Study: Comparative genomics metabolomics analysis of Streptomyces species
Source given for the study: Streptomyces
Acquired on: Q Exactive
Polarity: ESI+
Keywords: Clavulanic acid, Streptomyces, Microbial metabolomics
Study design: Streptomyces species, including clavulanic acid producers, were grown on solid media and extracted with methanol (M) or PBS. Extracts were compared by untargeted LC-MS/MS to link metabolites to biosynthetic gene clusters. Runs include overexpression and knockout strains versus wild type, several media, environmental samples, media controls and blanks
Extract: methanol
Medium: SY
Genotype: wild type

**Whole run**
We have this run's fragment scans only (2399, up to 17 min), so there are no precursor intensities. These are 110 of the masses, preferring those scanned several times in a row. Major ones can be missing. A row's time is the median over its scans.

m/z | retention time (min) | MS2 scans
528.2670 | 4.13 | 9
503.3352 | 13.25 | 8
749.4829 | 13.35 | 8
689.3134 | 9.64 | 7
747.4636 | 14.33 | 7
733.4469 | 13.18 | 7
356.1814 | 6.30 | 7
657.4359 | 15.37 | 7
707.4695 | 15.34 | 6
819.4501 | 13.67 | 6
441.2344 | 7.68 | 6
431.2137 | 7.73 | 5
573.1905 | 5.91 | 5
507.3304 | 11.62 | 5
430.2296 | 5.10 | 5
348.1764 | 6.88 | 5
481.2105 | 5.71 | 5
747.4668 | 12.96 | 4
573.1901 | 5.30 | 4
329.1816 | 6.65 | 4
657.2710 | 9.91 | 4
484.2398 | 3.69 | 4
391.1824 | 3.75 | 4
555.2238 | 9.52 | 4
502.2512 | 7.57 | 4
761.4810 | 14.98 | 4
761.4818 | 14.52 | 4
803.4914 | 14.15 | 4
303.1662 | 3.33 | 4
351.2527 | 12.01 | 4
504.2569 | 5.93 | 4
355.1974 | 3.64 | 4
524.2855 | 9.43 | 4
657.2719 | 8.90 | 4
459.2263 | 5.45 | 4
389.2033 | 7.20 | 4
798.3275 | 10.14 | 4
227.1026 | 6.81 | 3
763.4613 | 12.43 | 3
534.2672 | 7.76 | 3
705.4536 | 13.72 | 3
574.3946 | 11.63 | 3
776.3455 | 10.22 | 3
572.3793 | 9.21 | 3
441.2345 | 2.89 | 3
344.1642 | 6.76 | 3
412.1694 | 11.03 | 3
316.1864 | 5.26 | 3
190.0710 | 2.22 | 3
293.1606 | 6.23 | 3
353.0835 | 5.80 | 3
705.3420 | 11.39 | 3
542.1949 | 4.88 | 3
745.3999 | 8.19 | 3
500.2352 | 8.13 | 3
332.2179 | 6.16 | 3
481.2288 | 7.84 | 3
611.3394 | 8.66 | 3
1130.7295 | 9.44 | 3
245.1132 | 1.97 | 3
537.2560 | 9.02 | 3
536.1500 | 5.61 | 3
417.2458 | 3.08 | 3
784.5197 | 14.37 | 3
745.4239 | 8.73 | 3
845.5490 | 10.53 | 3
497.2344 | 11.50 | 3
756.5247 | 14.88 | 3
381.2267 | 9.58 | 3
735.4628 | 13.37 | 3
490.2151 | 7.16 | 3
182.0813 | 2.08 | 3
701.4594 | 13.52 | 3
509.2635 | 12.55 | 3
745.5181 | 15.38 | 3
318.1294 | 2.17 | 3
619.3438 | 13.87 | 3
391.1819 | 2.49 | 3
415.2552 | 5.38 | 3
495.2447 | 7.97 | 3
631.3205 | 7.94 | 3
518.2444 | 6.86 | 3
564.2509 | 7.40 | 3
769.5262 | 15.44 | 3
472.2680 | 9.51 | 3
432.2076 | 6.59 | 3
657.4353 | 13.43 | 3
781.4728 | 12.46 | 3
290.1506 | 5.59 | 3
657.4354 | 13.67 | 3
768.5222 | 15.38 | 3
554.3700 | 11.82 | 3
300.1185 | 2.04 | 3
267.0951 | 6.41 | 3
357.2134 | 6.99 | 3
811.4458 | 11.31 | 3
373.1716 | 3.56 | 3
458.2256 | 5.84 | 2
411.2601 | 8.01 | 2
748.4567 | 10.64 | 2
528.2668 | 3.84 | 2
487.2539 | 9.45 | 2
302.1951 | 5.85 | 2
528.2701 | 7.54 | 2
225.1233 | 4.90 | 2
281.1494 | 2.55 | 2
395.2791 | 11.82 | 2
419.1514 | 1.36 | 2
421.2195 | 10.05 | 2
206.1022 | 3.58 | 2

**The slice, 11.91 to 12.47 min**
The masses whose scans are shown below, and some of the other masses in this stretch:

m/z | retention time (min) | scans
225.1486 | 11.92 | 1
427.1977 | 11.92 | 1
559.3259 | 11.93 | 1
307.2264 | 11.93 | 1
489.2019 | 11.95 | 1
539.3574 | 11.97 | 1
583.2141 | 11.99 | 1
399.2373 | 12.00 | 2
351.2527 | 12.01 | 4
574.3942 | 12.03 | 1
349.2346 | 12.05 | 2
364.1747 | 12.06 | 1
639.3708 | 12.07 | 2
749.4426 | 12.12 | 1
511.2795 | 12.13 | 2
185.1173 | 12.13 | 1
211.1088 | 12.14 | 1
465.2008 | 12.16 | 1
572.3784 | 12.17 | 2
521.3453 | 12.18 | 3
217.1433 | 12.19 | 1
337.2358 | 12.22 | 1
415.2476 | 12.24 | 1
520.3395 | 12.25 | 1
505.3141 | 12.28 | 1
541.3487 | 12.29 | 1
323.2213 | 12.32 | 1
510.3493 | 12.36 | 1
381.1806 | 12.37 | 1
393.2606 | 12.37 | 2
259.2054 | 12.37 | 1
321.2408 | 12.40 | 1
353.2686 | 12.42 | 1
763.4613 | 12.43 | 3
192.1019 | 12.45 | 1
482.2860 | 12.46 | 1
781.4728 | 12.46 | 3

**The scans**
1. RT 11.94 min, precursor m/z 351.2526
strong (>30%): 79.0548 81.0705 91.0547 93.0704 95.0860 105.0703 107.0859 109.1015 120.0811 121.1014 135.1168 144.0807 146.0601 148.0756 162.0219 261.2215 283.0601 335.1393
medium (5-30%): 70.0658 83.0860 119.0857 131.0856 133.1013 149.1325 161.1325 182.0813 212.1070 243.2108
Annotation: Fragments with one fitting formula: 161.1325 C12H17+, 149.1325 C11H17+, 148.0756 C9H10NO+, 146.0601 C9H8NO+, 144.0807 C10H10N+, 135.1168 C10H15+, 133.1013 C10H13+, 131.0856 C10H11+, 121.1014 C9H13+, 120.0811 C8H10N+, 119.0857 C9H11+, 109.1015 C8H13+, 107.0859 C8H11+, 105.0703 C8H9+, 95.0860 C7H11+, 93.0704 C7H9+, 91.0547 C7H7+, 83.0860 C6H11+, 81.0705 C6H9+, 79.0548 C6H7+. Possible markers: 120.0811 (phenylalanine immonium), 91.0547 (benzyl or tropylium). No confident formula. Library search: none.

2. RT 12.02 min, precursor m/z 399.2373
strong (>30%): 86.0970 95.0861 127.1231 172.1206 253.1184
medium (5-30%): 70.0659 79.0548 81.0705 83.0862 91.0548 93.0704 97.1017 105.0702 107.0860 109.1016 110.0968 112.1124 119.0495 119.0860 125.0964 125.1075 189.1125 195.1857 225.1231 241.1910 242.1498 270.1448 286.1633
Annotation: Fragments with one fitting formula: 127.1231 C7H15N2+, 125.1075 C7H13N2+, 125.0964 C8H13O+, 119.0860 C9H11+, 112.1124 C7H14N+, 110.0968 C7H12N+, 109.1016 C8H13+, 107.0860 C8H11+, 105.0702 C8H9+, 97.1017 C7H13+, 95.0861 C7H11+, 93.0704 C7H9+, 91.0548 C7H7+, 86.0970 C5H12N+, 81.0705 C6H9+, 79.0548 C6H7+. Possible markers: 86.0970 (leucine or isoleucine immonium). No confident formula. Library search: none.

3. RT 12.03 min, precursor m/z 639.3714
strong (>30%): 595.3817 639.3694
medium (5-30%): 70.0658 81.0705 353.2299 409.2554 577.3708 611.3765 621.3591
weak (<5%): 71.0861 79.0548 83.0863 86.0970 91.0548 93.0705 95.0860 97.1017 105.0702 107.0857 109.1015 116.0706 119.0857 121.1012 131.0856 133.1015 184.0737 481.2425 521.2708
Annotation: Mass differences fit CO2 to 595.3817. Fragments with one fitting formula: 121.1012 C9H13+, 119.0857 C9H11+, 109.1015 C8H13+, 107.0857 C8H11+, 105.0702 C8H9+, 97.1017 C7H13+, 95.0860 C7H11+, 93.0705 C7H9+, 91.0548 C7H7+, 86.0970 C5H12N+, 79.0548 C6H7+. Tentative formulas, best first: C29H55N2O13+, score 0.09. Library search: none.

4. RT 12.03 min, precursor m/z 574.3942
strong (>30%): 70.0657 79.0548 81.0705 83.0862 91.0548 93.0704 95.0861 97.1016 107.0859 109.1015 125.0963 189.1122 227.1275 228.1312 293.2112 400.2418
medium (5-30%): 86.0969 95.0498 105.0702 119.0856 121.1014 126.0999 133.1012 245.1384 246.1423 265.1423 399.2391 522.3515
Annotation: Fragments with one fitting formula: 133.1012 C10H13+, 125.0963 C8H13O+, 121.1014 C9H13+, 119.0856 C9H11+, 109.1015 C8H13+, 107.0859 C8H11+, 105.0702 C8H9+, 97.1016 C7H13+, 95.0861 C7H11+, 95.0498 C6H7O+, 93.0704 C7H9+, 91.0548 C7H7+, 86.0969 C5H12N+, 83.0862 C6H11+, 81.0705 C6H9+, 79.0548 C6H7+, 70.0657 C4H8N+. Possible markers: 91.0548 (benzyl or tropylium), 86.0969 (leucine or isoleucine immonium), 70.0657 (proline immonium). No confident formula. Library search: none.

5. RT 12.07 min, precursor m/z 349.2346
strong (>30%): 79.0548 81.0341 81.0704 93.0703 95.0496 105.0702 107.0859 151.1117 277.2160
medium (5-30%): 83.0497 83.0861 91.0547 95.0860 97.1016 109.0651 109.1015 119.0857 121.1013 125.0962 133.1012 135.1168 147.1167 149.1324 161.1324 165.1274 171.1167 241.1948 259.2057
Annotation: C19H34NaO4+; most likely C19H34O4 as [M+Na]+. No structure assigned. Likely class: Fatty Acyls. This ion alone may not settle the call.
Peak assignments: 277.2160: C18H29O2+ | 259.2057: C18H27O+ | 241.1948: C18H25+ | 171.1167: C13H15+ | 165.1274: C11H17O+ | 161.1324: C12H17+ | 151.1117: C10H15O+ | 149.1324: C11H17+ | 147.1167: C11H15+ | 135.1168: C10H15+ | 133.1012: C10H13+ | 125.0962: C8H13O+ | 121.1013: C9H13+ | 119.0857: C9H11+ | 109.1015: C8H13+ | 109.0651: C7H9O+ | 107.0859: C8H11+ | 105.0702: C8H9+ | 97.1016: C7H13+ | 95.0860: C7H11+ | 95.0496: C6H7O+ | 93.0703: C7H9+ | 91.0547: C7H7+ | 83.0861: C6H11+ | 83.0497: C5H7O+ | 81.0704: C6H9+ | 81.0341: C5H5O+ | 79.0548: C6H7+

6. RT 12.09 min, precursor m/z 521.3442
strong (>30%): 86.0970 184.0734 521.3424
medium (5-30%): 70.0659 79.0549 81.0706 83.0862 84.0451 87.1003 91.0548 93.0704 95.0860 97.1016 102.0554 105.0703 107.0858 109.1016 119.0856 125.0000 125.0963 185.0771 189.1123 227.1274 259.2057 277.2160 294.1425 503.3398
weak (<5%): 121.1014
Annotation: Ion formula probably C26H51NO7P+. The selected precursor is its M+1 isotope peak.

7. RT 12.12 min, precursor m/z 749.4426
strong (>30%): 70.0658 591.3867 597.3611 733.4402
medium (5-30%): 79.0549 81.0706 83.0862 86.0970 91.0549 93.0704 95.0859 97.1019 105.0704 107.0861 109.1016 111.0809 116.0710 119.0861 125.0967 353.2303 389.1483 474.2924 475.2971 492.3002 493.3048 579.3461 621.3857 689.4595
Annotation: Fragments with one fitting formula: 125.0967 C8H13O+, 119.0861 C9H11+, 116.0710 C5H10NO2+, 111.0809 C7H11O+, 109.1016 C8H13+, 107.0861 C8H11+, 105.0704 C8H9+, 95.0859 C7H11+, 93.0704 C7H9+, 91.0549 C7H7+, 86.0970 C5H12N+. Possible markers: 86.0970 (leucine or isoleucine immonium). No confident formula. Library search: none.

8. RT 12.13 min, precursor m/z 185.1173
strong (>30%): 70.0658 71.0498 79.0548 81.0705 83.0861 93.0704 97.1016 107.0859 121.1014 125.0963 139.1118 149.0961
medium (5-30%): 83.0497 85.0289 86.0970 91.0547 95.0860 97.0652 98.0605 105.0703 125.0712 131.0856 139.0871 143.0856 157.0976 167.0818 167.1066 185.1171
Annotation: Mass differences fit 2 H2O to 149.0961, CH2O2 to 139.1118, C2H4O2 to 125.0963, CH2O2 + H2O to 121.1014. Fragments with one fitting formula: 157.0976 C7H13N2O2+, 139.1118 C9H15O+, 139.0871 C7H11N2O+, 125.0963 C8H13O+, 125.0712 C6H9N2O+, 121.1014 C9H13+, 107.0859 C8H11+, 97.1016 C7H13+, 97.0652 C6H9O+, 95.0860 C7H11+, 93.0704 C7H9+, 85.0289 C4H5O2+, 83.0861 C6H11+, 83.0497 C5H7O+, 81.0705 C6H9+, 79.0548 C6H7+. No confident formula. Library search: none.

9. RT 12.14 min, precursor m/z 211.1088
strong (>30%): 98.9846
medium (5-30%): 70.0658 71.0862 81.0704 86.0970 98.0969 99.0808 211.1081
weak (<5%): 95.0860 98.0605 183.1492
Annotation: Fragments with one fitting formula: 99.0808 C6H11O+, 98.0969 C6H12N+, 86.0970 C5H12N+, 81.0704 C6H9+. No confident formula. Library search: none.

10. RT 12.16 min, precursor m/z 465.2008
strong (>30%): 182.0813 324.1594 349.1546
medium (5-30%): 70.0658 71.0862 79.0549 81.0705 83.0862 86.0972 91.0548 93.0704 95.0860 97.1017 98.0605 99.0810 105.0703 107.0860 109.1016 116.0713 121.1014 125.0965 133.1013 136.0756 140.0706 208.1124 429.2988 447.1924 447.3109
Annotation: Ion formula probably C26H29N2O6+. A better scan would help confirm this.
Peak assignments: 447.1924: C26H27N2O5+ | 349.1546: C21H21N2O3+ | 324.1594: C20H22NO3+ | 208.1124: C15H14N+ | 182.0813: C9H12NO3+ | 140.0706: C7H10NO2+ | 136.0756: C8H10NO+ | 133.1013: C10H13+ | 125.0965: C8H13O+ | 121.1014: C9H13+ | 116.0713: C5H10NO2+ | 109.1016: C8H13+ | 107.0860: C8H11+ | 105.0703: C8H9+ | 99.0810: C6H11O+ | 98.0605: C5H8NO+ | 97.1017: C7H13+ | 95.0860: C7H11+ | 93.0704: C7H9+ | 91.0548: C7H7+ | 86.0972: C5H12N+ | 83.0862: C6H11+ | 81.0705: C6H9+ | 79.0549: C6H7+ | 71.0862: C5H11+ | 70.0658: C4H8N+

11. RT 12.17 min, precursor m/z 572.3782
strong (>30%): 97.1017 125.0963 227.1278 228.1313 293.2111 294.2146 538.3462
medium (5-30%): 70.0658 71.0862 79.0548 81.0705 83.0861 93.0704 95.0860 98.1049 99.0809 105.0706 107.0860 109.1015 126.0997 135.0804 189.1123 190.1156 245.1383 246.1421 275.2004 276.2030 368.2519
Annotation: Ion formula probably C30H54NO9+. The call may need more than this one scan.
Peak assignments: 293.2111: C18H29O3+ | 275.2004: C18H27O2+ | 245.1383: C12H21O5+ | 227.1278: C12H19O4+ | 189.1123: C9H17O4+ | 135.0804: C9H11O+ | 125.0963: C8H13O+ | 109.1015: C8H13+ | 107.0860: C8H11+ | 105.0706: C8H9+ | 99.0809: C6H11O+ | 97.1017: C7H13+ | 95.0860: C7H11+ | 93.0704: C7H9+ | 83.0861: C6H11+ | 81.0705: C6H9+ | 79.0548: C6H7+ | 71.0862: C5H11+

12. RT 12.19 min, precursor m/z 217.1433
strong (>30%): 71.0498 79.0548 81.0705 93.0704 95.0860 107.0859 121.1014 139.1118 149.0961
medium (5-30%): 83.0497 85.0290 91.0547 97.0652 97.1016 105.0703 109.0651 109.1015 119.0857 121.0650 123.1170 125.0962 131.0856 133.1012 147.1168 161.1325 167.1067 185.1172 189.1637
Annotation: C11H21O4+; most likely C11H20O4 as [M+H]+. No structure assigned.
Peak assignments: 185.1172: C10H17O3+ | 167.1067: C10H15O2+ | 149.0961: C10H13O+ | 139.1118: C9H15O+ | 133.1012: C10H13+ | 131.0856: C10H11+ | 125.0962: C8H13O+ | 123.1170: C9H15+ | 121.1014: C9H13+ | 121.0650: C8H9O+ | 119.0857: C9H11+ | 109.1015: C8H13+ | 109.0651: C7H9O+ | 107.0859: C8H11+ | 105.0703: C8H9+ | 97.1016: C7H13+ | 97.0652: C6H9O+ | 95.0860: C7H11+ | 93.0704: C7H9+ | 91.0547: C7H7+ | 85.0290: C4H5O2+ | 83.0497: C5H7O+ | 81.0705: C6H9+ | 79.0548: C6H7+ | 71.0498: C4H7O+

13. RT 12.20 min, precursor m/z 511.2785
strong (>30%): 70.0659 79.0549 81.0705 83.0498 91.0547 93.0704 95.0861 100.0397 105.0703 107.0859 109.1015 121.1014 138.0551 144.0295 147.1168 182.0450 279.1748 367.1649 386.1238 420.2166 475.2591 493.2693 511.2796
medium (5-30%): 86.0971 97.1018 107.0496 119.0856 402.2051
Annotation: C29H39N2O6+; most likely C29H38N2O6 as [M+H]+. No structure assigned.
Peak assignments: 511.2796: C29H39N2O6+ precursor | 493.2693: C29H37N2O5+ | 475.2591: C29H35N2O4+ | 420.2166: C26H30NO4+ | 402.2051: C23H30O6+• | 367.1649: C21H23N2O4+ | 279.1748: C20H23O+ | 182.0450: C8H8NO4+ | 147.1168: C11H15+ | 144.0295: C5H6NO4+ | 138.0551: C7H8NO2+ | 121.1014: C9H13+ | 119.0856: C9H11+ | 109.1015: C8H13+ | 107.0859: C8H11+ | 107.0496: C7H7O+ | 105.0703: C8H9+ | 100.0397: C4H6NO2+ | 97.1018: C7H13+ | 95.0861: C7H11+ | 93.0704: C7H9+ | 91.0547: C7H7+ | 86.0971: C5H12N+ | 83.0498: C5H7O+ | 81.0705: C6H9+ | 79.0549: C6H7+ | 70.0659: C4H8N+

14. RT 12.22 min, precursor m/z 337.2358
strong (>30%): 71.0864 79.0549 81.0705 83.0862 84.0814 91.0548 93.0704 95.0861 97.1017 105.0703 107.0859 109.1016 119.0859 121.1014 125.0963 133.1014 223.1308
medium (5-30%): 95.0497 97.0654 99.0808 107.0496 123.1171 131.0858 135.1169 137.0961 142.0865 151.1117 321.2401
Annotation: Fragments with one fitting formula: 151.1117 C10H15O+, 137.0961 C9H13O+, 135.1169 C10H15+, 133.1014 C10H13+, 131.0858 C10H11+, 125.0963 C8H13O+, 123.1171 C9H15+, 121.1014 C9H13+, 119.0859 C9H11+, 109.1016 C8H13+, 107.0859 C8H11+, 107.0496 C7H7O+, 105.0703 C8H9+, 99.0808 C6H11O+, 97.1017 C7H13+, 97.0654 C6H9O+, 95.0861 C7H11+, 95.0497 C6H7O+, 93.0704 C7H9+, 91.0548 C7H7+, 84.0814 C5H10N+, 83.0862 C6H11+. Possible markers: 91.0548 (benzyl or tropylium), 84.0814 (lysine or pipecolate immonium). No confident formula. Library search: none.

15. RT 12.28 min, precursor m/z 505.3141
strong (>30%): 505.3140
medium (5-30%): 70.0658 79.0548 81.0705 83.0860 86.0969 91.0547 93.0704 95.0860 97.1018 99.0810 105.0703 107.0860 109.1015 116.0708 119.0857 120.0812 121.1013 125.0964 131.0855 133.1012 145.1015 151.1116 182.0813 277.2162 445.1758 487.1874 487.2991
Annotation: Fragments with one fitting formula: 151.1116 C10H15O+, 145.1015 C11H13+, 133.1012 C10H13+, 131.0855 C10H11+, 125.0964 C8H13O+, 121.1013 C9H13+, 120.0812 C8H10N+, 119.0857 C9H11+, 116.0708 C5H10NO2+, 109.1015 C8H13+, 107.0860 C8H11+, 105.0703 C8H9+, 99.0810 C6H11O+, 97.1018 C7H13+, 95.0860 C7H11+, 93.0704 C7H9+, 91.0547 C7H7+, 86.0969 C5H12N+, 83.0860 C6H11+, 81.0705 C6H9+, 79.0548 C6H7+. Possible markers: 120.0812 (phenylalanine immonium), 91.0547 (benzyl or tropylium), 86.0969 (leucine or isoleucine immonium). No confident formula. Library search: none.

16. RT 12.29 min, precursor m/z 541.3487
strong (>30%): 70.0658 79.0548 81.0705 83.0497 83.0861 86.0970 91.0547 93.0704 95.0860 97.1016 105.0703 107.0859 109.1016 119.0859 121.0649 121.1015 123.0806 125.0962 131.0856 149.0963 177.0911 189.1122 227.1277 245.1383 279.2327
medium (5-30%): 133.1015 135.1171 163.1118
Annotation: Fragments with one fitting formula: 163.1118 C11H15O+, 149.0963 C10H13O+, 135.1171 C10H15+, 133.1015 C10H13+, 131.0856 C10H11+, 125.0962 C8H13O+, 123.0806 C8H11O+, 121.1015 C9H13+, 121.0649 C8H9O+, 119.0859 C9H11+, 109.1016 C8H13+, 107.0859 C8H11+, 105.0703 C8H9+, 97.1016 C7H13+, 95.0860 C7H11+, 93.0704 C7H9+, 91.0547 C7H7+, 86.0970 C5H12N+, 83.0861 C6H11+, 83.0497 C5H7O+, 81.0705 C6H9+, 79.0548 C6H7+. Possible markers: 91.0547 (benzyl or tropylium), 86.0970 (leucine or isoleucine immonium). Tentative formulas, best first: C28H49N2O8+, score 0.19. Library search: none.

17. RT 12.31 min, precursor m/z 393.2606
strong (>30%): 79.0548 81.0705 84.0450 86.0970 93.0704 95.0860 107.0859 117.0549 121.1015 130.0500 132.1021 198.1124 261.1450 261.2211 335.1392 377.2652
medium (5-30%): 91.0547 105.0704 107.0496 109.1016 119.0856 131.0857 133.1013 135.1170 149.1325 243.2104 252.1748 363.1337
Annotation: Fragments with one fitting formula: 149.1325 C11H17+, 135.1170 C10H15+, 133.1013 C10H13+, 132.1021 C6H14NO2+, 131.0857 C10H11+, 130.0500 C5H8NO3+, 121.1015 C9H13+, 119.0856 C9H11+, 117.0549 C5H9O3+, 109.1016 C8H13+, 107.0859 C8H11+, 107.0496 C7H7O+, 105.0704 C8H9+, 95.0860 C7H11+, 93.0704 C7H9+, 91.0547 C7H7+, 86.0970 C5H12N+, 84.0450 C4H6NO+, 81.0705 C6H9+, 79.0548 C6H7+. Possible markers: 91.0547 (benzyl or tropylium), 84.0450 (glutamate or glutamine fragment). No confident formula. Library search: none.

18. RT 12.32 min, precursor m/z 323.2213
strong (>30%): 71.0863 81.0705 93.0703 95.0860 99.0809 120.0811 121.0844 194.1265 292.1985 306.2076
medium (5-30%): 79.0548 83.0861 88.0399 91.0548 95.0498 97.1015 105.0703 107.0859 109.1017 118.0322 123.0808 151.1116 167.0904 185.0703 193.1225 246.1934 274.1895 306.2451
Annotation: Fragments with one fitting formula: 151.1116 C10H15O+, 123.0808 C8H11O+, 120.0811 C8H10N+, 109.1017 C8H13+, 107.0859 C8H11+, 105.0703 C8H9+, 99.0809 C6H11O+, 97.1015 C7H13+, 95.0860 C7H11+, 95.0498 C6H7O+, 93.0703 C7H9+, 91.0548 C7H7+, 88.0399 C3H6NO2+, 83.0861 C6H11+, 79.0548 C6H7+. Possible markers: 120.0811 (phenylalanine immonium), 91.0548 (benzyl or tropylium). No confident formula. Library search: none.

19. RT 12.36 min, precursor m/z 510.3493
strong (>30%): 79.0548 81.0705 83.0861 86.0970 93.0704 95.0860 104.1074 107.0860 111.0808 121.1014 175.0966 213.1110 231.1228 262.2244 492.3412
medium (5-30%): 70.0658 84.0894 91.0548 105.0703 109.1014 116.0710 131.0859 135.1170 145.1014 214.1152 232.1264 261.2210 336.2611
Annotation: Fragments with one fitting formula: 145.1014 C11H13+, 135.1170 C10H15+, 131.0859 C10H11+, 121.1014 C9H13+, 116.0710 C5H10NO2+, 111.0808 C7H11O+, 109.1014 C8H13+, 107.0860 C8H11+, 105.0703 C8H9+, 104.1074 C5H14NO+, 95.0860 C7H11+, 93.0704 C7H9+, 91.0548 C7H7+, 86.0970 C5H12N+, 83.0861 C6H11+, 81.0705 C6H9+, 79.0548 C6H7+. Possible markers: 104.1074 (choline), 91.0548 (benzyl or tropylium), 86.0970 (leucine or isoleucine immonium). No confident formula. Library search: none.

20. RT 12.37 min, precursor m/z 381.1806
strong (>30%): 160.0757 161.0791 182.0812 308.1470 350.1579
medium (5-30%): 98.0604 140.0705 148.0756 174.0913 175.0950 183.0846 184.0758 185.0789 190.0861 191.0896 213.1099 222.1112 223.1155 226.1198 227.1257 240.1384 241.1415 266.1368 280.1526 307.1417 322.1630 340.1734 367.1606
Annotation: Ion formula probably C22H25N2O4+. Much of the strong signal is not assigned to this ion.

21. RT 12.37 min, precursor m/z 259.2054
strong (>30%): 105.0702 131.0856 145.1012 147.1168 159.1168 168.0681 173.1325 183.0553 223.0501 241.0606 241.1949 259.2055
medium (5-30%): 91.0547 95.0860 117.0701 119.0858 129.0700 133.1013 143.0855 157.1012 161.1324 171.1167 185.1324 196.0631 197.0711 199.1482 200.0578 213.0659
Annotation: The ion is C18H27O+.
Peak assignments: 259.2055: C18H27O+ precursor | 241.1949: C18H25+ | 199.1482: C15H19+ | 185.1324: C14H17+ | 173.1325: C13H17+ | 171.1167: C13H15+ | 161.1324: C12H17+ | 159.1168: C12H15+ | 157.1012: C12H13+ | 147.1168: C11H15+ | 145.1012: C11H13+ | 143.0855: C11H11+ | 133.1013: C10H13+ | 131.0856: C10H11+ | 129.0700: C10H9+ | 119.0858: C9H11+ | 117.0701: C9H9+ | 105.0702: C8H9+ | 95.0860: C7H11+ | 91.0547: C7H7+
Chance of each structure for C18H26O [M+H]+: CC12CCC3C4CCCC=C4CCC3C1CCC2=O: 9% | CC12CCC3C4CCC=CC4CCC3C1CCC2=O: 7% | none of these: 84%

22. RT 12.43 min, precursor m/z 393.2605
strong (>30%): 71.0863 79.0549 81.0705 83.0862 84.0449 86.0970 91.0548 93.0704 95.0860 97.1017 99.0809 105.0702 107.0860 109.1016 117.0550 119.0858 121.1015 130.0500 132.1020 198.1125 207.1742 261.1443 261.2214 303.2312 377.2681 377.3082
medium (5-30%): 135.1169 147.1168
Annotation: Fragments with one fitting formula: 147.1168 C11H15+, 135.1169 C10H15+, 132.1020 C6H14NO2+, 130.0500 C5H8NO3+, 121.1015 C9H13+, 119.0858 C9H11+, 117.0550 C5H9O3+, 109.1016 C8H13+, 107.0860 C8H11+, 105.0702 C8H9+, 99.0809 C6H11O+, 97.1017 C7H13+, 95.0860 C7H11+, 93.0704 C7H9+, 91.0548 C7H7+, 86.0970 C5H12N+, 84.0449 C4H6NO+. Possible markers: 91.0548 (benzyl or tropylium), 86.0970 (leucine or isoleucine immonium), 84.0449 (glutamate or glutamine fragment). No confident formula. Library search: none.

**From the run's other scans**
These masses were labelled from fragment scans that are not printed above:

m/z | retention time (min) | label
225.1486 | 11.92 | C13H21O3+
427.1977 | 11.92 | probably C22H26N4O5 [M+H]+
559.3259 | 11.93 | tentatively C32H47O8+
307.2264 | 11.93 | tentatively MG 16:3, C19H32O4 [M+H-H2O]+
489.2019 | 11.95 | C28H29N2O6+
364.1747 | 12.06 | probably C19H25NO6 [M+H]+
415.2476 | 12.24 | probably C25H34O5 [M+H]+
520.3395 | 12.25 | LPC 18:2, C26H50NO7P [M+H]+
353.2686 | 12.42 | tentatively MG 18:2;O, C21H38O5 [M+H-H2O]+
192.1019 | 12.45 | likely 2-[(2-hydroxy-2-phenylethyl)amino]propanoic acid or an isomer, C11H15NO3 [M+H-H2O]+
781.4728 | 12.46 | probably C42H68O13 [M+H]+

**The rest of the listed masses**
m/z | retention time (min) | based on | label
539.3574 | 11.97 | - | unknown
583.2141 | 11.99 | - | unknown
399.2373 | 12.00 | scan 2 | unknown
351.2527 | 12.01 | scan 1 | unknown
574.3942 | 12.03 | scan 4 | unknown
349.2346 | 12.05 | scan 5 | probably C19H34O4 [M+Na]+
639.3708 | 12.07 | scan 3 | unknown
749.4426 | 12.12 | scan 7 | unknown
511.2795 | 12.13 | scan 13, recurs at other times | probably C29H38N2O6 [M+H]+ (perhaps background, or a peak's tail)
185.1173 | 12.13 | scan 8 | unknown
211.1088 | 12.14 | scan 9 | unknown
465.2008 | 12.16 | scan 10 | tentatively C26H29N2O6+
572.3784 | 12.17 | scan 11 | tentatively C30H54NO9+
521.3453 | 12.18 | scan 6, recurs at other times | perhaps an isotope peak of C26H51NO7P+ (perhaps background, or a peak's tail)
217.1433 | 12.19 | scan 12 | probably C11H20O4 [M+H]+
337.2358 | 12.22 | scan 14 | unknown
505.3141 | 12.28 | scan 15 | unknown
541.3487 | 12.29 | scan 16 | unknown
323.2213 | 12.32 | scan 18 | unknown
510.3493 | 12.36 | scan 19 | unknown
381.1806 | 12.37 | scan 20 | tentatively C22H25N2O4+ (the spectrum may be mixed)
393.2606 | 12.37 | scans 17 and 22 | unknown
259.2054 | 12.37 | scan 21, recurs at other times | C18H27O+ (perhaps background, or a peak's tail)
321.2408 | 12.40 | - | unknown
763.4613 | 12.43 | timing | probably [M+H-H2O]+ of the molecule that gives 781.4728 (C42H68O13)
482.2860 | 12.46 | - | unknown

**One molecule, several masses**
- At 12.46 min, 2 masses probably come from one molecule, C42H68O13: 781.4728 [M+H]+ and 763.4613 [M+H-H2O]+.